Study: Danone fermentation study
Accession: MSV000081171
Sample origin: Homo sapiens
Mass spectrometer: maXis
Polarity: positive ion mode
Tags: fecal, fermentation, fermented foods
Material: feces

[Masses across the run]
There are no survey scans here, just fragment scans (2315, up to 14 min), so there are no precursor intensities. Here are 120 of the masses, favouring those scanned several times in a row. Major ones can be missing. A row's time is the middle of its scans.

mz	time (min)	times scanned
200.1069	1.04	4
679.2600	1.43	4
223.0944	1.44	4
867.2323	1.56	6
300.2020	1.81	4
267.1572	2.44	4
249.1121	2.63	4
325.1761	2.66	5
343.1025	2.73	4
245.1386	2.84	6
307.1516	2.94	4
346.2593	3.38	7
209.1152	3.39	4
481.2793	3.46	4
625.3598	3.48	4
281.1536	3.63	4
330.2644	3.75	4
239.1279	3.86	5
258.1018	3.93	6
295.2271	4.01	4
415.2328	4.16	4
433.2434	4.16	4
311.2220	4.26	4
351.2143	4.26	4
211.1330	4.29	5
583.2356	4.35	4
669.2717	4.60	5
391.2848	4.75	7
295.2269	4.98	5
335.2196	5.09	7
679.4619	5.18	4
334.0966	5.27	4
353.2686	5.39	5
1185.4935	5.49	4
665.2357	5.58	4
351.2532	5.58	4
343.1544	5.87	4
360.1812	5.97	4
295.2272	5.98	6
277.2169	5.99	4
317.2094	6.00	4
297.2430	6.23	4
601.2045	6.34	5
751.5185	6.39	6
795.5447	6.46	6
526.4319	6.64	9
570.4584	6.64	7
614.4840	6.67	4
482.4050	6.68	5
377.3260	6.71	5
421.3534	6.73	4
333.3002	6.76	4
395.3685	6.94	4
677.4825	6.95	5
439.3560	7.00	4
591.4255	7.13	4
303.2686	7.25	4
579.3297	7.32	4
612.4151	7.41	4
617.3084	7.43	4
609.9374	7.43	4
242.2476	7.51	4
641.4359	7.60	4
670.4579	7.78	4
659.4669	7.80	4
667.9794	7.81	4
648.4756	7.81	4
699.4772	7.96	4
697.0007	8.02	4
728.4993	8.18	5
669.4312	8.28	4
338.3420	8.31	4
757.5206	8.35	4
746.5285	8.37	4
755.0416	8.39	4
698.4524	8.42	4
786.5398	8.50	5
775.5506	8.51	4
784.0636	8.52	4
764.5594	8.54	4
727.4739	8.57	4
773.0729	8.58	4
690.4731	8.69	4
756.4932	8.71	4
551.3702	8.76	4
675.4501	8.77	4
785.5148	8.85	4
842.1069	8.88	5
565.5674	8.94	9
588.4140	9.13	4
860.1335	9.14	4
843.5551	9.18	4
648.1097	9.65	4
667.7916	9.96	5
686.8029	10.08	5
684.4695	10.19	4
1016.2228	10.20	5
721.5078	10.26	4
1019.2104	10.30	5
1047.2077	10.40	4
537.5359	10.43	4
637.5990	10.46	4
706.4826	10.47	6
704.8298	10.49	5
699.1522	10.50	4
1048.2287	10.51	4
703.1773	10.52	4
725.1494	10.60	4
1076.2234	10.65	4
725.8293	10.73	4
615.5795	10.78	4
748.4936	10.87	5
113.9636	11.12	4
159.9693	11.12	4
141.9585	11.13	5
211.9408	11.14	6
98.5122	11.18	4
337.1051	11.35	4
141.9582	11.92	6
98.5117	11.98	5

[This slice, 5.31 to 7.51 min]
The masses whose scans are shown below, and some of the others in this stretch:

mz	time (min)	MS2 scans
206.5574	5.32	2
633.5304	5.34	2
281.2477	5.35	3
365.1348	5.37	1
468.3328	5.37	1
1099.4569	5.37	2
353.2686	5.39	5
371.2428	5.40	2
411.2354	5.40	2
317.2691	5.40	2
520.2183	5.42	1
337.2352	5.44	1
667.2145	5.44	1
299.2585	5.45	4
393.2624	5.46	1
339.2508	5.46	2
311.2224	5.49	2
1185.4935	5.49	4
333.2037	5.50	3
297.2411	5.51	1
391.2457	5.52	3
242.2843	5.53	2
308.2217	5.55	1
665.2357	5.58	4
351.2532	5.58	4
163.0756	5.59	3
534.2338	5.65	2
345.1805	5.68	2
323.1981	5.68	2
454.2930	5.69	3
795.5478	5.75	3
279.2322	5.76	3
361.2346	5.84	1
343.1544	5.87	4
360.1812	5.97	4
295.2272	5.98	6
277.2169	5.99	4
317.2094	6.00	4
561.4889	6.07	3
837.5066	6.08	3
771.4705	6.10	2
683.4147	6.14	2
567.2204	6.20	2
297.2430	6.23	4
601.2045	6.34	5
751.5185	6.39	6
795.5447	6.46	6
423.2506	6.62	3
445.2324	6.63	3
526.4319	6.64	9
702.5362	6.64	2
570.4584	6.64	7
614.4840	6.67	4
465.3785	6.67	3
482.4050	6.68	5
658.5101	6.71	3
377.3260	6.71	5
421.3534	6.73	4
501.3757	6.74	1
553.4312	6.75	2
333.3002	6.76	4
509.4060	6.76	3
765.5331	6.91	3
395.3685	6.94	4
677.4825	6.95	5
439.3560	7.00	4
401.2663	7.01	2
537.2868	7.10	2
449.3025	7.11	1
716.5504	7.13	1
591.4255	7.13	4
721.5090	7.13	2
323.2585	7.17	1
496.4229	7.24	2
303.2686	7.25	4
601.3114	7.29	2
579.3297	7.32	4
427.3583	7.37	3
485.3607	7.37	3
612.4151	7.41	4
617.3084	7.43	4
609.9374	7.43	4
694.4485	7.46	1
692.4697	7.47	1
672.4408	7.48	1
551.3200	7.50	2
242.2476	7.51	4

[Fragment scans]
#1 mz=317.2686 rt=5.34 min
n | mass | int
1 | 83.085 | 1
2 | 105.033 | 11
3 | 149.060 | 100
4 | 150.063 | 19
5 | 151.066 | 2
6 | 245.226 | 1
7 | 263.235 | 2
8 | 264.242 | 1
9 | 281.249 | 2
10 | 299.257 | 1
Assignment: Likely formula C18H36O4 ([M+H]+, ion C18H37O4+).

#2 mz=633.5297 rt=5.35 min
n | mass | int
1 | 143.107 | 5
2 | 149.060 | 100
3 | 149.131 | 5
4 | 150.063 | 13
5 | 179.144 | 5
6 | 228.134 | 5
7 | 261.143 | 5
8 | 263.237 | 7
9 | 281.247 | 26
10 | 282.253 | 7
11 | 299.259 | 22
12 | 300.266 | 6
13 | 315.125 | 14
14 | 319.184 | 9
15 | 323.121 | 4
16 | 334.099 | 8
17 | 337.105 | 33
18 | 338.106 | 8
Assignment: Comes out with scan 1, and together they fit one molecule, C18H36O4, as [M+H]+ there and [2M+H]+ here. The ion is then C36H73O8+.
Peaks: 143.107: C8H15O2+; 149.060: C9H9O2+; 179.144: C12H19O+; 263.237: C18H31O+; 281.247: C18H33O2+; 299.259: C18H35O3+

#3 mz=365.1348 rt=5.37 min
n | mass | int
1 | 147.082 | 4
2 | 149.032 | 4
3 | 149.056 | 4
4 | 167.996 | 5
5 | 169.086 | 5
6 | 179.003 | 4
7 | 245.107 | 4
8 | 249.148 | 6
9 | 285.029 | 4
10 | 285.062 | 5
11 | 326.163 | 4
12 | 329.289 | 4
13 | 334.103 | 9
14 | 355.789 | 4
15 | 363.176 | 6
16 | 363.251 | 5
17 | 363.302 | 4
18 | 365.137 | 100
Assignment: Ion formula probably C20H22NaO5+. This scan alone may not settle the call.

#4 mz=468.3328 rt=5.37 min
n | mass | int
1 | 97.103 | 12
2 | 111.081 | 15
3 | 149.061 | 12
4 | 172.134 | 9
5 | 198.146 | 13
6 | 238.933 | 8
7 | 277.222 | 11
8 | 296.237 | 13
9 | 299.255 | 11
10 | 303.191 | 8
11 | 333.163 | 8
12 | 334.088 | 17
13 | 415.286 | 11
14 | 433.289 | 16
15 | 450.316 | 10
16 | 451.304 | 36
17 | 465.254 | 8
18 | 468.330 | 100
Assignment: Ion formula probably C26H46NO6+.

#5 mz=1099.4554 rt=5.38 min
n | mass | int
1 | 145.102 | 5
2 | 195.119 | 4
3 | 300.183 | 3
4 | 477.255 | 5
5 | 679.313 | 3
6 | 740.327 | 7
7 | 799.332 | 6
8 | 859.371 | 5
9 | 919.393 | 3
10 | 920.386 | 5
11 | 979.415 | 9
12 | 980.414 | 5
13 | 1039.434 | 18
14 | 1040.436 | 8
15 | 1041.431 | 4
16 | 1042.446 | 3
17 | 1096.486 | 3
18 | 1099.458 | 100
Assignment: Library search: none. No confident formula. Losses from the precursor: C2H4O2 to 1039.434, C6H12O6 to 919.393. By mass alone: 145.102 C11H13+.

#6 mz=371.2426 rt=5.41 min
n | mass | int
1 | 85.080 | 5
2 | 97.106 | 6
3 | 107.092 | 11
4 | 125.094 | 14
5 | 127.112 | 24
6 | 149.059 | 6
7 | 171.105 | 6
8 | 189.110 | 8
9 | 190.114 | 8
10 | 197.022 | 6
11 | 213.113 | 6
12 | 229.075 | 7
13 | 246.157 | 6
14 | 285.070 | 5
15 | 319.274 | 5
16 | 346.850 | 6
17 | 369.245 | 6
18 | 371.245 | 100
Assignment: Ion formula probably C20H35O6+. This scan alone may not settle the call.

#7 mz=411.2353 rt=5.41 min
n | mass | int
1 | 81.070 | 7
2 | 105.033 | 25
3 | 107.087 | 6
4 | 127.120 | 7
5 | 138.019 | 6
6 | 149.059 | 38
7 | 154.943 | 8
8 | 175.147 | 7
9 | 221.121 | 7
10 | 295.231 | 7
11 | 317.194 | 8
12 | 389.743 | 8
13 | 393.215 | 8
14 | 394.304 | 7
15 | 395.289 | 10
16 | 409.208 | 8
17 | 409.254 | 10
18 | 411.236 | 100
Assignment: Ion formula probably C20H36NaO7+. Another ion of the same compound would help confirm this.

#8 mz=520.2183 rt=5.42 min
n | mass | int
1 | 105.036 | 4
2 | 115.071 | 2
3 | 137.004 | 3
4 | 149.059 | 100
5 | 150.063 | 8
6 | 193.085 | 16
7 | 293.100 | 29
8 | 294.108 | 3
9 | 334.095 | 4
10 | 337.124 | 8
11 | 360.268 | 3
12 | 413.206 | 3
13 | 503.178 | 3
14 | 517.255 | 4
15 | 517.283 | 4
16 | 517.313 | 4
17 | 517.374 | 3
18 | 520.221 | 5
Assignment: Ion formula probably C26H34NO10+. This scan alone may not settle the call.
Peaks: 149.059: C9H9O2+; 193.085: C11H13O3+; 293.100: C15H17O6+; 520.221: C26H34NO10+ (precursor)

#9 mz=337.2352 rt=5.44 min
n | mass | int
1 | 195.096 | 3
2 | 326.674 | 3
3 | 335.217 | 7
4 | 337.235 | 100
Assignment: Ion formula probably C18H34NaO4+. This scan alone may not settle the call.

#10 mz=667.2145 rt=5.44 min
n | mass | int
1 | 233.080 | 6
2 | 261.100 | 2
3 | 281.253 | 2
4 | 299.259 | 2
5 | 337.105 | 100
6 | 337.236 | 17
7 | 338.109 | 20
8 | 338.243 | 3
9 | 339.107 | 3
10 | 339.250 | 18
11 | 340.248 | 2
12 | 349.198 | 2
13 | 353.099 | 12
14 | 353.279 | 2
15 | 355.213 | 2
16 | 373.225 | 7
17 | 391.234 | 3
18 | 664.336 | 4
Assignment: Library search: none. Ranked ion formulas (unconfirmed): C25H41N4O13P2+ 0.10.

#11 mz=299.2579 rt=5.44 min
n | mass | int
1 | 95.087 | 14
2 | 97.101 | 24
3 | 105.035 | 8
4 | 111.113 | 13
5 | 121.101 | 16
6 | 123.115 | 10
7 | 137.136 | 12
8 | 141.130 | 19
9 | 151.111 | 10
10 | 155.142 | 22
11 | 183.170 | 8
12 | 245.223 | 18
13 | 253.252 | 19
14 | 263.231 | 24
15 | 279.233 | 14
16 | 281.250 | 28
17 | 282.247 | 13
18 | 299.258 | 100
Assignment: Appears at about the same time as scan 1, and together they fit one molecule, C18H36O4, as [M+H]+ there and [M+H-H2O]+ here. That would make the ion C18H35O3+.

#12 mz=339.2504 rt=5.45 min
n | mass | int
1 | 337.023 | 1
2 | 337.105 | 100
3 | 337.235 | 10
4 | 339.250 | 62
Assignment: Comes out with scan 1, and the two masses fit one molecule, C18H36O4, as [M+H]+ there and [M+Na]+ here. That would make the ion C18H36NaO4+.

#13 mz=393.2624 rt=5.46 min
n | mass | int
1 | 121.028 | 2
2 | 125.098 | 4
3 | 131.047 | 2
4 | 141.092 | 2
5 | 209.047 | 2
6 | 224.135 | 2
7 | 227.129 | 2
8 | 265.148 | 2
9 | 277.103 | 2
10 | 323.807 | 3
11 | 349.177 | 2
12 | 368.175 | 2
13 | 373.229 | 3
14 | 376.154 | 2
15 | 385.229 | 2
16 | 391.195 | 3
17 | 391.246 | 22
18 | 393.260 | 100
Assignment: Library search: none. No confident formula. By mass alone: 141.092 C8H13O2+.

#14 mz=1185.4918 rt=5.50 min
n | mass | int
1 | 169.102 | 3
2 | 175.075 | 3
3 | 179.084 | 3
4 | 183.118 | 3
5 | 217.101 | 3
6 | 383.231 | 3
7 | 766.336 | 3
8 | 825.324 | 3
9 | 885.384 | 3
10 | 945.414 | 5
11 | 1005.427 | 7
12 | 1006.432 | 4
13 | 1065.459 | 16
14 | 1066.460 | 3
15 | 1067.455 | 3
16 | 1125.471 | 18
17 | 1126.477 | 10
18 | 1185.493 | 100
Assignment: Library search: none. No confident formula. Losses from the precursor: C2H4O2 to 1125.471, C6H12O6 to 1005.427.

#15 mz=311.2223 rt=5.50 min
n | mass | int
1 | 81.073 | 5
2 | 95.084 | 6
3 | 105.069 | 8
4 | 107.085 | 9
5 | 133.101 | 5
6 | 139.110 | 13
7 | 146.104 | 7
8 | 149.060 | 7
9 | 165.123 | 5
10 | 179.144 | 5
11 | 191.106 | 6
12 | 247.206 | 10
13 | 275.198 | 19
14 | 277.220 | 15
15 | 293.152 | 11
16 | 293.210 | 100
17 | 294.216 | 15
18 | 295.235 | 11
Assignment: Likely formula C18H30O4 ([M+H]+, ion C18H31O4+).
Peaks: 105.069: C8H9+; 107.085: C8H11+; 133.101: C10H13+; 149.060: C9H9O2+; 247.206: C17H27O+; 293.210: C18H29O3+
Possible structures for C18H30O4 [M+H]+ (probability): Plymuthipyranone B, CCCCCCCCCC1CC(=O)C(=C(O)CCC)C(=O)O1 (0.07); 3-(1-hydroxyoctylidene)-6-pentyloxane-2,4-dione, CCCCCCCC(O)=C1C(=O)CC(CCCCC)OC1=O (0.03); 3-(1-hydroxydecylidene)-6-propyloxane-2,4-dione, CCCCCCCCCC(O)=C1C(=O)CC(CCC)OC1=O (0.03); something else (0.87)

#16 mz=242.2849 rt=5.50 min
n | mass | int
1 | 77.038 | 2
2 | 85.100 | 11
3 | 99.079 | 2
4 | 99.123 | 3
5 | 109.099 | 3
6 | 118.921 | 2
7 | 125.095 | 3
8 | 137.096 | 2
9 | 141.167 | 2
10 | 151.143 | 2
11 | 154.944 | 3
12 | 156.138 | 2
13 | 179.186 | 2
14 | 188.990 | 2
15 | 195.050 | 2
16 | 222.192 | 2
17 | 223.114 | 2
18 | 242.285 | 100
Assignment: Ion formula probably C16H36N+.

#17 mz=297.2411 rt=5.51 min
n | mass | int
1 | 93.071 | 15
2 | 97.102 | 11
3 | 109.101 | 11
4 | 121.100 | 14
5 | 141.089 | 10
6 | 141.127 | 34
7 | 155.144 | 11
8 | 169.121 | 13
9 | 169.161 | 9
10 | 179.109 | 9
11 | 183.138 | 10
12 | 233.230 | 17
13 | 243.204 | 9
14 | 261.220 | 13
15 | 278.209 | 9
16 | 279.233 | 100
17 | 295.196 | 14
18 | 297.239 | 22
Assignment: The ion is C18H33O3+. This scan alone may not settle the call.

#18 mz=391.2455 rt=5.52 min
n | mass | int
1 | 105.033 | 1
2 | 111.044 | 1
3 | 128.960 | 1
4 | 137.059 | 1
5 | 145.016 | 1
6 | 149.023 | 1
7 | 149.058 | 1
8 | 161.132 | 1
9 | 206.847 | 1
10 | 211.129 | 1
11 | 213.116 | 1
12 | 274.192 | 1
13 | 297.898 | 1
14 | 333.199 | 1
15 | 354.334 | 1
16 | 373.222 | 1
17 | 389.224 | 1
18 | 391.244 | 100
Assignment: Ion formula probably C21H36NaO5+. This scan alone may not settle the call.

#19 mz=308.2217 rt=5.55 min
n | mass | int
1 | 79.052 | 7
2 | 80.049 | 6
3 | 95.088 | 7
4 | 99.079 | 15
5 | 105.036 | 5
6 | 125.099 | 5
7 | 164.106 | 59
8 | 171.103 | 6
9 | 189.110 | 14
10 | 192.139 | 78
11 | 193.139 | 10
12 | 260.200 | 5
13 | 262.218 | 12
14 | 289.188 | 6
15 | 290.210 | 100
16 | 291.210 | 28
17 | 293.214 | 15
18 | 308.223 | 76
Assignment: The ion is C18H30NO3+. This scan alone may not settle the call.
Peaks: 80.049: C5H6N+; 164.106: C10H14NO+; 192.139: C12H18NO+; 260.200: C17H26NO+; 290.210: C18H28NO2+; 308.223: C18H30NO3+ (precursor)

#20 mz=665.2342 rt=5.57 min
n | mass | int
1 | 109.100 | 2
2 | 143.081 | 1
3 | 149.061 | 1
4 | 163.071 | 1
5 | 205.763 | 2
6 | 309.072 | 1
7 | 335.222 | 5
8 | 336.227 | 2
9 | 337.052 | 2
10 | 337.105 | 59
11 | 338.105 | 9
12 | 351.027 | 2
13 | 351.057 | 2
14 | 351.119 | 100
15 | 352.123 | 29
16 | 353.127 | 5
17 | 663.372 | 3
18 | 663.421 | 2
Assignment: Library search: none. Ranked ion formulas (unconfirmed): C34H37N2O12+ 0.09.

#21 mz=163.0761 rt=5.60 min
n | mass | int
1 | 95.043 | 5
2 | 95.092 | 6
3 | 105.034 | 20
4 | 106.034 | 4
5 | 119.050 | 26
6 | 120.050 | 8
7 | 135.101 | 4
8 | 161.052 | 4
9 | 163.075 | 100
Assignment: The ion is C10H11O2+. This scan alone may not settle the call.

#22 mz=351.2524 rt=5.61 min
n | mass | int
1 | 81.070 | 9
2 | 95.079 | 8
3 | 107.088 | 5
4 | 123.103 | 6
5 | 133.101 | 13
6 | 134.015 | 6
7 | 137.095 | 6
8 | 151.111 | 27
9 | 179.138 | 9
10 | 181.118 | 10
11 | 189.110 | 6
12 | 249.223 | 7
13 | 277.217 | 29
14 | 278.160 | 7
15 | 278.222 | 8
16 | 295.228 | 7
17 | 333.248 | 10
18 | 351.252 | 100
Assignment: The ion is C21H35O4+.

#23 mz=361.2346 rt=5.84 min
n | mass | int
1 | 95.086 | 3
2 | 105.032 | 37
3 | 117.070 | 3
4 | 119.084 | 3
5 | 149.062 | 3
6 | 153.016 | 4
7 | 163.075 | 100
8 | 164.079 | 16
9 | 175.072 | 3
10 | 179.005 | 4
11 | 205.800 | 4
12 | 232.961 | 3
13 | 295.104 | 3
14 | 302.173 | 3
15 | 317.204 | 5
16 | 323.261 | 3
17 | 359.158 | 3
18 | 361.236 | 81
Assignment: Ion formula probably C20H34NaO4+. Another ion of the same compound would help confirm this.
Peaks: 163.075: C10H11O2+; 361.236: C20H34NaO4+ (precursor)

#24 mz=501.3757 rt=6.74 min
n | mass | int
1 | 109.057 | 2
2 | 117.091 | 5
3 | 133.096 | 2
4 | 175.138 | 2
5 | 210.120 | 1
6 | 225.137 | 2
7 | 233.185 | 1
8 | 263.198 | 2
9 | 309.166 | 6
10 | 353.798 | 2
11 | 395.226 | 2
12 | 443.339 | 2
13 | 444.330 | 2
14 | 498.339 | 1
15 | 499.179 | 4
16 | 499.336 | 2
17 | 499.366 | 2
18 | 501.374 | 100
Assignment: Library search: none. No confident formula. By mass alone: 117.091 C6H13O2+.

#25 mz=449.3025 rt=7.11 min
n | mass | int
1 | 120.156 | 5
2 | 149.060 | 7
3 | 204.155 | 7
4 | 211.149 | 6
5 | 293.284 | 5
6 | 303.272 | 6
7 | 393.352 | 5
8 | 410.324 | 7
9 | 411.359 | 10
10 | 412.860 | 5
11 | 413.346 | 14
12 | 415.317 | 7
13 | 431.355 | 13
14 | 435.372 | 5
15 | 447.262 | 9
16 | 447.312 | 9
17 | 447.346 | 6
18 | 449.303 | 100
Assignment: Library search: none. No confident formula.

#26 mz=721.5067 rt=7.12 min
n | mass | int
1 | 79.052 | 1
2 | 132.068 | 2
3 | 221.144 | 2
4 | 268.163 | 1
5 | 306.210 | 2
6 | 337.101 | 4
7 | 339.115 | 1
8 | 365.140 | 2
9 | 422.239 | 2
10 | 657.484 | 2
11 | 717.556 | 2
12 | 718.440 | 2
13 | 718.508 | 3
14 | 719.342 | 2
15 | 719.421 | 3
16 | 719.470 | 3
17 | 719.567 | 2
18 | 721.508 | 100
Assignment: Ion formula probably C36H74NaO12+. Another ion of the same compound would help confirm this.

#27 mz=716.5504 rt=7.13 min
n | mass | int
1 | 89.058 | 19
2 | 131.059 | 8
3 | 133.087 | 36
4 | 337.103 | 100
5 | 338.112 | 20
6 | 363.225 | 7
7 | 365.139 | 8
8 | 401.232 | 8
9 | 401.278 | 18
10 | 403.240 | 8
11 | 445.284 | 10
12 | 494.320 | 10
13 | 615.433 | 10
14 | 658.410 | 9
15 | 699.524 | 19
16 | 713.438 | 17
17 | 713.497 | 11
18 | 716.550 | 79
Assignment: Ion formula probably C36H78NO12+. This scan alone may not settle the call.

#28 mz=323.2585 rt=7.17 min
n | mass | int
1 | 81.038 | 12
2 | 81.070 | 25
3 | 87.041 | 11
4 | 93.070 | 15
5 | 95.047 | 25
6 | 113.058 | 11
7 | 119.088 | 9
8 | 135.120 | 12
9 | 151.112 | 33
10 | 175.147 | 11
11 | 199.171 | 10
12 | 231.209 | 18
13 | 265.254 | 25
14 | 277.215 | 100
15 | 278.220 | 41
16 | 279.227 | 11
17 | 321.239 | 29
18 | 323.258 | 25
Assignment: The ion is C20H35O3+.

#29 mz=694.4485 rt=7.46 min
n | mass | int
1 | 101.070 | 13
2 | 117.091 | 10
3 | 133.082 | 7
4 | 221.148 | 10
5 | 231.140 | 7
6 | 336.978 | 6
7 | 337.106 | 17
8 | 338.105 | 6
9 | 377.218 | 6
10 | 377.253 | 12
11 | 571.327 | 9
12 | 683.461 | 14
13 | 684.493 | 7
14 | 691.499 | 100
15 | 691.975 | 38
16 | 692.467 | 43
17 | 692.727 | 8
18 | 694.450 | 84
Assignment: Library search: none. No confident formula. By mass alone: 101.070 C4H9N2O+.

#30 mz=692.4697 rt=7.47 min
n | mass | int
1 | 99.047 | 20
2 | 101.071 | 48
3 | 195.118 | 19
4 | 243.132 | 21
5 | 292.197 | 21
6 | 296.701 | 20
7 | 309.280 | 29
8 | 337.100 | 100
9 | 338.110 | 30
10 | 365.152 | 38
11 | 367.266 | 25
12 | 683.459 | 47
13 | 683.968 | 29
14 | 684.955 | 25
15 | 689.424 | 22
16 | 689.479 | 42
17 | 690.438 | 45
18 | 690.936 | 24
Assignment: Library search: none. No confident formula. By mass alone: 101.071 C4H9N2O+.

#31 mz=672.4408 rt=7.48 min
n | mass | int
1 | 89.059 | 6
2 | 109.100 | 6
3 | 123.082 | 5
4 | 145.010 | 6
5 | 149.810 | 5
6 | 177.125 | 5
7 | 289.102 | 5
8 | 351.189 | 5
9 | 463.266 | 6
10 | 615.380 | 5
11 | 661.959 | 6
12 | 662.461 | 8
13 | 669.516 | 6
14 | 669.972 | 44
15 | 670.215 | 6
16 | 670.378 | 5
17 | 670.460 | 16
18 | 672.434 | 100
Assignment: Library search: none. No confident formula. By mass alone: 89.059 C4H9O2+.

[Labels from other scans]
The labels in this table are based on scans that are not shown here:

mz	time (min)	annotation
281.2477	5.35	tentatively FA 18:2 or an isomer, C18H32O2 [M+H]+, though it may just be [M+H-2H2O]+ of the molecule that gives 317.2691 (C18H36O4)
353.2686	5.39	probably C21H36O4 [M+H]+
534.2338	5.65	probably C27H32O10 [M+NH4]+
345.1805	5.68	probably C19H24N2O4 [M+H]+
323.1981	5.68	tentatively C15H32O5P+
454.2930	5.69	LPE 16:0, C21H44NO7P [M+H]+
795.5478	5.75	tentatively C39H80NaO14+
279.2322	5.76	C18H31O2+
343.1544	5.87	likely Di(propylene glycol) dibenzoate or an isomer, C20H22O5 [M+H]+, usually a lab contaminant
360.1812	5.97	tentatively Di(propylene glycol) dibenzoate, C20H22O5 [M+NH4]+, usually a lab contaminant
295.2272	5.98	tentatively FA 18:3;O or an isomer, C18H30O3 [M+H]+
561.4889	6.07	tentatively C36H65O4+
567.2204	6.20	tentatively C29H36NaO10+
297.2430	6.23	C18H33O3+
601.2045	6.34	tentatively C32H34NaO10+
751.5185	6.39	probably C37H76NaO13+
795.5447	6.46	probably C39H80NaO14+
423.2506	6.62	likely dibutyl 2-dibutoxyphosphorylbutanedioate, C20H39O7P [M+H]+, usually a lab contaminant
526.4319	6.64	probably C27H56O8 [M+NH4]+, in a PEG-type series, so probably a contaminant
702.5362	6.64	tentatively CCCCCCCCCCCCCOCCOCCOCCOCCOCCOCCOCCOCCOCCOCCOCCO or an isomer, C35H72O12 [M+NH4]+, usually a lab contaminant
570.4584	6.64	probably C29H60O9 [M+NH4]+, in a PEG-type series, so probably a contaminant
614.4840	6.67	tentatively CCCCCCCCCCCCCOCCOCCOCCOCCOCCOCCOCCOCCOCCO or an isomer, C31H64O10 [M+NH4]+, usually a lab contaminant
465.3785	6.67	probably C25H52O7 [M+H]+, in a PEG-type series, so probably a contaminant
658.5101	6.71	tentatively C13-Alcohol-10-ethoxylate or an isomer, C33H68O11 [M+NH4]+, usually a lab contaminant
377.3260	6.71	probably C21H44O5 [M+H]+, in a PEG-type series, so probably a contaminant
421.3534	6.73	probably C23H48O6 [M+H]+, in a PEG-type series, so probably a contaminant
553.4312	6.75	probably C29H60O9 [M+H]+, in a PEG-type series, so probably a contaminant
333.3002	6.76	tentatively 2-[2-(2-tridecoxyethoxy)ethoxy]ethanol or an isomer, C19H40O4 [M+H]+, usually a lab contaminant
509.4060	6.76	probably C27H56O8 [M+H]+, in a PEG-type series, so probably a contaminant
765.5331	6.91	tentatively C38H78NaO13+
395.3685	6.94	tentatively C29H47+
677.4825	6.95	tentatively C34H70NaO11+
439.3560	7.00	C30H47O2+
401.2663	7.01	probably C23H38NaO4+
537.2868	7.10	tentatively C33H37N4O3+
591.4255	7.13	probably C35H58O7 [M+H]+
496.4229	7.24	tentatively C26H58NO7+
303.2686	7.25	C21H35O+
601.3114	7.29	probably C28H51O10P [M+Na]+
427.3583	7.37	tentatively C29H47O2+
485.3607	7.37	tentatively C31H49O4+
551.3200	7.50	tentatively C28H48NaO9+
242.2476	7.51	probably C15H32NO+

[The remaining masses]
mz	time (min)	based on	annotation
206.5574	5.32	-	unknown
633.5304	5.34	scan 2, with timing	probably [2M+H]+ of the molecule that gives 317.2691 (C18H36O4)
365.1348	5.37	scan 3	tentatively C20H22NaO5+
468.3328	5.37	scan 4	tentatively C26H46NO6+
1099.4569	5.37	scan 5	unknown
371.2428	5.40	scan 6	tentatively C20H35O6+
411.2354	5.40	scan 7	tentatively C20H36NaO7+
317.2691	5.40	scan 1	probably C18H36O4 [M+H]+
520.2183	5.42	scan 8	tentatively C26H34NO10+
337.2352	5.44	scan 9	tentatively C18H34NaO4+
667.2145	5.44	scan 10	unknown
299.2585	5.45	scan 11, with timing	probably [M+H-H2O]+ of the molecule that gives 317.2691 (C18H36O4)
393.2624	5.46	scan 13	unknown
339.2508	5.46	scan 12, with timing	probably [M+Na]+ of the molecule that gives 317.2691 (C18H36O4)
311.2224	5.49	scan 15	probably C18H30O4 [M+H]+
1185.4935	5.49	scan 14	unknown
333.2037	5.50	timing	probably [M+Na]+ of the molecule that gives 311.2224 (C18H30O4)
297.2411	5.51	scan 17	probably C18H33O3+
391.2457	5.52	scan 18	tentatively C21H36NaO5+
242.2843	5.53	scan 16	tentatively C16H36N+
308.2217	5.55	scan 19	probably C18H30NO3+
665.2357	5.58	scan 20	unknown
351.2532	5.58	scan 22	probably C21H35O4+
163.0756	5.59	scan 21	probably C10H11O2+
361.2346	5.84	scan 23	tentatively C20H34NaO4+
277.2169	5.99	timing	probably [M+H-H2O]+ of the molecule that gives 295.2272 (tentatively FA 18:3;O or an isomer)
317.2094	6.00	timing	probably [M+Na]+ of the molecule that gives 295.2272 (tentatively FA 18:3;O or an isomer)
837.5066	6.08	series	likely an ethoxylated polymer, in a series 44.026 Da apart in neutral mass
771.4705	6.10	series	likely an ethoxylated polymer, in a series 44.026 Da apart in neutral mass
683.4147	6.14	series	likely an ethoxylated polymer, in a series 44.026 Da apart in neutral mass
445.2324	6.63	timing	probably [M+Na]+ of the molecule that gives 423.2506 (likely dibutyl 2-dibutoxyphosphorylbutanedioate), usually a lab contaminant
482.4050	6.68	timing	probably [M+NH4]+ of the molecule that gives 465.3785 (C25H52O7), in a PEG-type series, so probably a contaminant
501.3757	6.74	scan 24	unknown
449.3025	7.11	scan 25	unknown
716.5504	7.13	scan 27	tentatively C36H78NO12+
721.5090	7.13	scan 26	tentatively C36H74NaO12+
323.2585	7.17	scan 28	probably C20H35O3+
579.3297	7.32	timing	probably [M+H]+ of the molecule that gives 601.3114 (C28H51O10P)
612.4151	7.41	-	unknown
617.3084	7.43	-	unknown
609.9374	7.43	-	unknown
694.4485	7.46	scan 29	unknown
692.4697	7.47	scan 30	unknown
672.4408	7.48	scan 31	unknown

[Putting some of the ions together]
- At 5.40 min, 4 masses probably come from one molecule, C18H36O4: 317.2691 [M+H]+, 339.2508 [M+Na]+, 299.2585 [M+H-H2O]+ and 633.5304 [2M+H]+.
- At 5.49 min, 2 masses probably come from one molecule, C18H30O4: 311.2224 [M+H]+ and 333.2037 [M+Na]+.
- At 5.98 min, 3 masses probably come from one molecule, tentatively FA 18:3;O or an isomer (C18H30O3): 295.2272 [M+H]+, 317.2094 [M+Na]+ and 277.2169 [M+H-H2O]+.
- At 6.62 min, 2 masses probably come from one molecule, likely dibutyl 2-dibutoxyphosphorylbutanedioate (C20H39O7P), usually a lab contaminant: 423.2506 [M+H]+ and 445.2324 [M+Na]+.
- At 6.67 min, 2 masses probably come from one molecule, C25H52O7, in a PEG-type series, so probably a contaminant: 465.3785 [M+H]+ and 482.4050 [M+NH4]+.
- At 7.29 min, 2 masses probably come from one molecule, C28H51O10P: 601.3114 [M+Na]+ and 579.3297 [M+H]+.